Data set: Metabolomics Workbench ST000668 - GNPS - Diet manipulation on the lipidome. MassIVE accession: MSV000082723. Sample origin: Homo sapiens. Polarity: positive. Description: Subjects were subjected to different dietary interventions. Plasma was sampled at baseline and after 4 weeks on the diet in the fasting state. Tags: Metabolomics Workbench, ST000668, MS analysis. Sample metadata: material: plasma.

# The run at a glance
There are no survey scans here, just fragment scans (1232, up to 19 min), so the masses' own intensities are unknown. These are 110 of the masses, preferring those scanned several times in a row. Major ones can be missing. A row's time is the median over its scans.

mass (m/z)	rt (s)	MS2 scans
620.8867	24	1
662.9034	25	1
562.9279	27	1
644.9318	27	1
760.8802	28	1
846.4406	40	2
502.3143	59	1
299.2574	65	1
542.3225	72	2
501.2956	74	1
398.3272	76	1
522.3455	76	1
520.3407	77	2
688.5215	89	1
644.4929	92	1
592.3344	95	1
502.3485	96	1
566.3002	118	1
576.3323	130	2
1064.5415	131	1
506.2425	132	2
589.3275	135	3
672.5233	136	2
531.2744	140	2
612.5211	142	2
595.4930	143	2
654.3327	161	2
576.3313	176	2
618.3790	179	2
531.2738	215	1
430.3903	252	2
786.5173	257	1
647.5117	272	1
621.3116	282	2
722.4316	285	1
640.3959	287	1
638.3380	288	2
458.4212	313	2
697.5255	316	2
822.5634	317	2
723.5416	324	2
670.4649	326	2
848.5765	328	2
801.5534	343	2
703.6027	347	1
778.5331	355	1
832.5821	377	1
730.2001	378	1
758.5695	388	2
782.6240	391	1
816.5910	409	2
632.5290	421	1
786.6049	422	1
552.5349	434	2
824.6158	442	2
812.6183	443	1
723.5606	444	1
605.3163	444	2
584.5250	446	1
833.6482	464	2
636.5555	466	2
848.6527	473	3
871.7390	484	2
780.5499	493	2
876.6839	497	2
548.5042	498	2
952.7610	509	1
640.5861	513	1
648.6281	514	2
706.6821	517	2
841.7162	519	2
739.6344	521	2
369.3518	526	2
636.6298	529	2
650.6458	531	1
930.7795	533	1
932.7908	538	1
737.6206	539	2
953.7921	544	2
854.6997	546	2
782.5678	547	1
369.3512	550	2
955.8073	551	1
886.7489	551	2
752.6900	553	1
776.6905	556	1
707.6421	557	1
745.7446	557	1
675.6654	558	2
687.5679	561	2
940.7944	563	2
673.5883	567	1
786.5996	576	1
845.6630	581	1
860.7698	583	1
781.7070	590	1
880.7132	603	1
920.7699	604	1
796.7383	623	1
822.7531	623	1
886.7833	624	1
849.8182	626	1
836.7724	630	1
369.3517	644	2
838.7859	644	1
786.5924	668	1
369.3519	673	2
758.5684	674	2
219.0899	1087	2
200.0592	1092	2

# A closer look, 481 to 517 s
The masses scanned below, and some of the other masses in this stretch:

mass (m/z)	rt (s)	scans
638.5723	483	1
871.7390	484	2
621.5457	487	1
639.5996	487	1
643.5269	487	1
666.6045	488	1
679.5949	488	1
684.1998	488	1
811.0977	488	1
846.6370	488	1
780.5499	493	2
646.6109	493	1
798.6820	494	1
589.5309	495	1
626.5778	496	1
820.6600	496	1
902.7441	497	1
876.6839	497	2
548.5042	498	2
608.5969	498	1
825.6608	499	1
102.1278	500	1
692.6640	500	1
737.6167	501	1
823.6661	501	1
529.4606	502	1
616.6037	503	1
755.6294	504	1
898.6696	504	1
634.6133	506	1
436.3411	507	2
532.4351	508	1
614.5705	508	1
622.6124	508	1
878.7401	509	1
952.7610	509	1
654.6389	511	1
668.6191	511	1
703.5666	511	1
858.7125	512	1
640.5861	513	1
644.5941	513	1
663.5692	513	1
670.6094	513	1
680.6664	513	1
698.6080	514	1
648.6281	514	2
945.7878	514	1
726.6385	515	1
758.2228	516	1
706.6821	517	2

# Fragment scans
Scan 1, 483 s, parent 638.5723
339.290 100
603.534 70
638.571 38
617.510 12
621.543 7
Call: Fragments are those of a diacylglycerol. Mass fits DG 18:1_18:1, C39H72O5, as [M+NH4]+. Double-bond positions are not determined.
Peak formulas, by exact mass: 638.571: C39H76NO5+ (precursor); 621.543: C39H73O5+ (NH3 lost); 603.534: C39H71O4+ (H2O + NH3 lost); 339.290: C21H39O3+

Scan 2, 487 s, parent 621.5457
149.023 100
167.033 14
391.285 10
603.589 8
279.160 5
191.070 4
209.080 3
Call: Elutes with scan 1, and the two masses fit one molecule, C39H72O5, as [M+NH4]+ there and [M+H]+ here. The ion is then C39H73O5+.
Peak formulas, by exact mass: 279.160: C16H23O4+; 167.033: C8H7O4+; 149.023: C8H5O3+

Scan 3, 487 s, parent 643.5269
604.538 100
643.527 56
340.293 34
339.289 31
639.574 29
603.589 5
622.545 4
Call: Elutes with scan 1, and the two masses fit one molecule, C39H72O5, as [M+NH4]+ there and [M+Na]+ here. The ion is then C39H72NaO5+.

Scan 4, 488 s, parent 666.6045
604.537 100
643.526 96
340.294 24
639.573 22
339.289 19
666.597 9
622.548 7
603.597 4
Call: Likely formula C41H76O5 ([M+NH4]+, ion C41H80NO5+).

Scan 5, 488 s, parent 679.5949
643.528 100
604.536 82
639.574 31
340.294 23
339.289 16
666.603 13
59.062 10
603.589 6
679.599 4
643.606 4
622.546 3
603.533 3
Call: Likely inorganic or metal-containing ion. (p = 0.80)

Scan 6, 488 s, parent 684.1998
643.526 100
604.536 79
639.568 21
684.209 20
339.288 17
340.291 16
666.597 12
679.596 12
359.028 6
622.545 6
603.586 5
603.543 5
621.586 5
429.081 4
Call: Likely siloxane background ion. A better scan would help confirm this. (p = 0.93)

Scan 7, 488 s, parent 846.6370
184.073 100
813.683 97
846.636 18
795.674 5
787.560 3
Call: Likely formula C50H88NO7P ([M+H]+, ion C50H89NO7P+). (p = 0.79).
Peak formulas, by exact mass: 846.636: C50H89NO7P+ (precursor); 184.073: C5H15NO4P+

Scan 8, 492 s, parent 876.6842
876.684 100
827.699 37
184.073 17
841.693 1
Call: Best ion formula, uncertain: C52H95NO7P+. A better scan would help confirm this.

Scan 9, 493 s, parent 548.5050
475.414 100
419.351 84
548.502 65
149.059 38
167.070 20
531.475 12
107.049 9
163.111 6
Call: [M+NH4]+ of C35H62O3; probably Irganox 1076, CCCCCCCCCCCCCCCCCCOC(=O)CCc1cc(C(C)(C)C)c(O)c(C(C)(C)C)c1 or a near isomer. (p = 0.77). Likely class: Fatty Acyls.
Peak formulas, by exact mass: 548.502: C35H66NO3+ (precursor); 531.475: C35H63O3+ (NH3 lost); 475.414: C31H55O3+ (C4H11N lost); 419.351: C27H47O3+; 167.070: C9H11O3+; 163.111: C11H15O+; 149.059: C9H9O2+; 107.049: C7H7O+

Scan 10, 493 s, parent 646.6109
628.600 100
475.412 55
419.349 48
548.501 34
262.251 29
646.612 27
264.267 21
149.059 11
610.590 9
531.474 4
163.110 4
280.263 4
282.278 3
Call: Best ion formula, uncertain: C42H80NO3+. (p = 0.88).
Peak formulas, by exact mass: 646.612: C42H80NO3+ (precursor); 628.600: C42H78NO2+ (H2O lost); 610.590: C42H76NO+ (2 H2O lost); 548.501: C35H66NO3+ (C7H14 lost); 531.474: C35H63O3+; 475.412: C31H55O3+; 419.349: C27H47O3+; 264.267: C18H34N+; 262.251: C18H32N+; 149.059: C9H9O2+

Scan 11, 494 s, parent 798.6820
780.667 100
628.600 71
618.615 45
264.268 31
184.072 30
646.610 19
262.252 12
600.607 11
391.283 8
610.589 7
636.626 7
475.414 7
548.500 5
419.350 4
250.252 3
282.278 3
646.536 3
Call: HexCer 41:1;O2, C47H91NO8, [M+H]+; hexosylceramide by its class-specific fragments. Sum composition; the individual chains are not resolved.
Peak formulas, by exact mass: 780.667: C47H90NO7+ (H2O lost); 646.610: C42H80NO3+; 636.626: C41H82NO3+; 618.615: C41H80NO2+; 600.607: C41H78NO+; 548.500: C35H66NO3+; 419.350: C27H47O3+; 391.283: C24H39O4+; 264.268: C18H34N+; 262.252: C18H32N+

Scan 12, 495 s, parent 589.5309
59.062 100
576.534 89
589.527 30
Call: Ion formula C37H69N2O3+; adduct and structure open. This ion alone may not settle the call. Much of the strong signal is not assigned to this ion.

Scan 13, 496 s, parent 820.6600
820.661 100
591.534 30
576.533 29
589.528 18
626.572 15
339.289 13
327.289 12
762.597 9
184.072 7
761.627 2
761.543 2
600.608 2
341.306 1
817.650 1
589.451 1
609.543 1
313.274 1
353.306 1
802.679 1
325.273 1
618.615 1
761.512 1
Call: Appears at about the same time as scan 11, and together they fit one molecule, C47H91NO8, as [M+H]+ there and [M+Na]+ here. Probably HexCer 41:1;O2, C47H91NO8, as [M+Na]+. This ion alone may not settle the call. (p = 0.81).
Peak formulas, by exact mass: 820.661: C47H91NNaO8+ (precursor); 626.572: C38H76NO5+; 341.306: C21H41O3+; 327.289: C20H39O3+; 313.274: C19H37O3+

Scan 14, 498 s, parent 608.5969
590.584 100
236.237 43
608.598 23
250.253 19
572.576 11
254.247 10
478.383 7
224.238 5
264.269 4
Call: Ion formula C39H78NO3+; adduct and structure open. (p = 1.00). Likely class: Sphingolipids.
Peak formulas, by exact mass: 608.598: C39H78NO3+ (precursor); 590.584: C39H76NO2+ (H2O lost); 572.576: C39H74NO+ (2 H2O lost); 264.269: C18H34N+; 254.247: C16H32NO+; 250.253: C17H32N+; 236.237: C16H30N+; 224.238: C15H30N+

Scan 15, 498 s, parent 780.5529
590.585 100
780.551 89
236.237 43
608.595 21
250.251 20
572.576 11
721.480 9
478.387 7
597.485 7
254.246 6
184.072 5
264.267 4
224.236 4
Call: Best ion formula, uncertain: C42H80NNaO8P+. The call may need more than this one scan. (p = 0.53).
Peak formulas, by exact mass: 780.551: C42H80NNaO8P+ (precursor); 721.480: C39H71NaO8P+ (C3H9N lost); 608.595: C39H78NO3+; 254.246: C16H32NO+; 236.237: C16H30N+

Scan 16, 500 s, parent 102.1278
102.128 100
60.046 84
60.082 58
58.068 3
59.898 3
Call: Best ion formula, uncertain: C6H16N+.

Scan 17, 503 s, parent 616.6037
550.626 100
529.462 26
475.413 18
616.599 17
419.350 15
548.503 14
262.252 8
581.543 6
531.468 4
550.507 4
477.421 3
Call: Ion formula C41H78NO2+; adduct and structure open. This ion alone may not settle the call. Much of the strong signal is not assigned to this ion.

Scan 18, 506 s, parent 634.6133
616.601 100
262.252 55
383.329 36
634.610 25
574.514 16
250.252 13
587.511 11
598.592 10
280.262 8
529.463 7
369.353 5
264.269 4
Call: Likely formula C41H79NO3 ([M+H]+, ion C41H80NO3+). (p = 0.95).
Peak formulas, by exact mass: 634.610: C41H80NO3+ (precursor); 616.601: C41H78NO2+ (H2O lost); 598.592: C41H76NO+ (2 H2O lost); 280.262: C18H34NO+; 264.269: C18H34N+; 262.252: C18H32N+; 250.252: C17H32N+

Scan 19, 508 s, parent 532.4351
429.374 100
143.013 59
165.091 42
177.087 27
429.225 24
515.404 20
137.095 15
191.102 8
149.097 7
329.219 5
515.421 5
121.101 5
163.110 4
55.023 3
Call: Best ion formula, uncertain: C33H58NO4+. (p = 0.73).
Peak formulas, by exact mass: 429.374: C29H49O2+; 165.091: C10H13O2+; 137.095: C9H13O+; 121.101: C9H13+

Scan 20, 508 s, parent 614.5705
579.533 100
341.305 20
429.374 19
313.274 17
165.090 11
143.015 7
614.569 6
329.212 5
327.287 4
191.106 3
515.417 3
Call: Lipid: DG 16:0_18:0 (C37H72O5, [M+NH4]+). The spectrum gives chain length, not branching or attachment site.
Peak formulas, by exact mass: 614.569: C37H76NO5+ (precursor); 579.533: C37H71O4+ (H2O + NH3 lost); 341.305: C21H41O3+; 327.287: C20H39O3+; 313.274: C19H37O3+; 165.090: C10H13O2+

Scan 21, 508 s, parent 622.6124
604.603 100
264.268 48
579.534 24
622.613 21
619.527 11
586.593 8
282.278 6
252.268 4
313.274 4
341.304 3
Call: [M+H]+ of Cer 18:1;O2/22:0, C40H79NO3 (rule-based lipid annotation). Double-bond positions are not determined.
Peak formulas, by exact mass: 622.613: C40H80NO3+ (precursor); 604.603: C40H78NO2+ (H2O lost); 586.593: C40H76NO+ (2 H2O lost); 282.278: C18H36NO+; 264.268: C18H34N+

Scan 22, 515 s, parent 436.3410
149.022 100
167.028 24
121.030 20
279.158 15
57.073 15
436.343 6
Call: Likely formula C26H42O4 ([M+NH4]+, ion C26H46NO4+). (p = 0.88). Likely class: Benzene and substituted derivatives. A better scan would help confirm this.
Peak formulas, by exact mass: 436.343: C26H46NO4+ (precursor); 279.158: C16H23O4+; 149.022: C8H5O3+

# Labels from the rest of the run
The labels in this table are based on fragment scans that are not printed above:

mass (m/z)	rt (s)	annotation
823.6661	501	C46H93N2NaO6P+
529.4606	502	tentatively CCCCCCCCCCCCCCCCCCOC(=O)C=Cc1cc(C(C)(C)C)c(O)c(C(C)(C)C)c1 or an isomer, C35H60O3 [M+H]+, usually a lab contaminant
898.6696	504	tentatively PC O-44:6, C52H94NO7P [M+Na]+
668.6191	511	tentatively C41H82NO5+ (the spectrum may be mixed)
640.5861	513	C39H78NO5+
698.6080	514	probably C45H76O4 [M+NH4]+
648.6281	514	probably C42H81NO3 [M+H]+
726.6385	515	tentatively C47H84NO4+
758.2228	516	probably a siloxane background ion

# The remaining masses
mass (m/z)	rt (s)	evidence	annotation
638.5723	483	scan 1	DG 18:1_18:1, C39H72O5 [M+NH4]+
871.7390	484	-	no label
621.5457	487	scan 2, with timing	probably [M+H]+ of the molecule that gives 638.5723 (DG 18:1_18:1)
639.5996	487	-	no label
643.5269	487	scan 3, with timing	probably [M+Na]+ of the molecule that gives 638.5723 (DG 18:1_18:1)
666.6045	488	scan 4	probably C41H76O5 [M+NH4]+
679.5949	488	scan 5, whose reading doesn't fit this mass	no label
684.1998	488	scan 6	probably a siloxane background ion
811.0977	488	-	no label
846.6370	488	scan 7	probably C50H88NO7P [M+H]+
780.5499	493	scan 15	tentatively C42H80NNaO8P+
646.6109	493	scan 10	tentatively C42H80NO3+
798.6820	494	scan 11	HexCer 41:1;O2, C47H91NO8 [M+H]+
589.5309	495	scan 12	probably C37H69N2O3+ (the spectrum may be mixed)
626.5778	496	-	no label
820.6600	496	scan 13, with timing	probably [M+Na]+ of the molecule that gives 798.6820 (HexCer 41:1;O2)
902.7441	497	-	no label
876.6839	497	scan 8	tentatively C52H95NO7P+
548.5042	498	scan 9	likely Irganox 1076 or an isomer, C35H62O3 [M+NH4]+, usually a lab contaminant
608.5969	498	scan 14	C39H78NO3+
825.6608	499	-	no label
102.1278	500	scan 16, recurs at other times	tentatively C6H16N+ (perhaps background, or a peak's tail)
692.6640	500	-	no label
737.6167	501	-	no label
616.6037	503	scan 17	probably C41H78NO2+ (the spectrum may be mixed)
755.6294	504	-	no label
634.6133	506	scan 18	probably C41H79NO3 [M+H]+
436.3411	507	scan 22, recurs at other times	probably C26H42O4 [M+NH4]+ (perhaps background, or a peak's tail)
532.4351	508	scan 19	tentatively C33H58NO4+
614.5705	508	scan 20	DG 16:0_18:0, C37H72O5 [M+NH4]+
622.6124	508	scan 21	Cer 18:1;O2/22:0, C40H79NO3 [M+H]+
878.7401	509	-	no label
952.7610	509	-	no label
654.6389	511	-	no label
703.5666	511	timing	probably [M+Na]+ of the molecule that gives 698.6080 (C45H76O4)
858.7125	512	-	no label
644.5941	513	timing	probably [M+Na]+ of the molecule that gives 622.6124 (Cer 18:1;O2/22:0)
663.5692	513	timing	probably [M+H-H2O]+ of the molecule that gives 698.6080 (C45H76O4)
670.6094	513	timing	probably [M+Na]+ of the molecule that gives 648.6281 (C42H81NO3)
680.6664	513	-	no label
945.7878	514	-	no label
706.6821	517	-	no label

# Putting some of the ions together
- At 483 s, 3 masses probably come from one molecule, DG 18:1_18:1 (C39H72O5): 638.5723 [M+NH4]+, 621.5457 [M+H]+ and 643.5269 [M+Na]+.
- At 494 s, 2 masses probably come from one molecule, HexCer 41:1;O2 (C47H91NO8): 798.6820 [M+H]+ and 820.6600 [M+Na]+.
- At 508 s, 2 masses probably come from one molecule, Cer 18:1;O2/22:0 (C40H79NO3): 622.6124 [M+H]+ and 644.5941 [M+Na]+.
- At 514 s, 3 masses probably come from one molecule, C45H76O4: 698.6080 [M+NH4]+, 703.5666 [M+Na]+ and 663.5692 [M+H-H2O]+.
- At 514 s, 2 masses probably come from one molecule, C42H81NO3: 648.6281 [M+H]+ and 670.6094 [M+Na]+.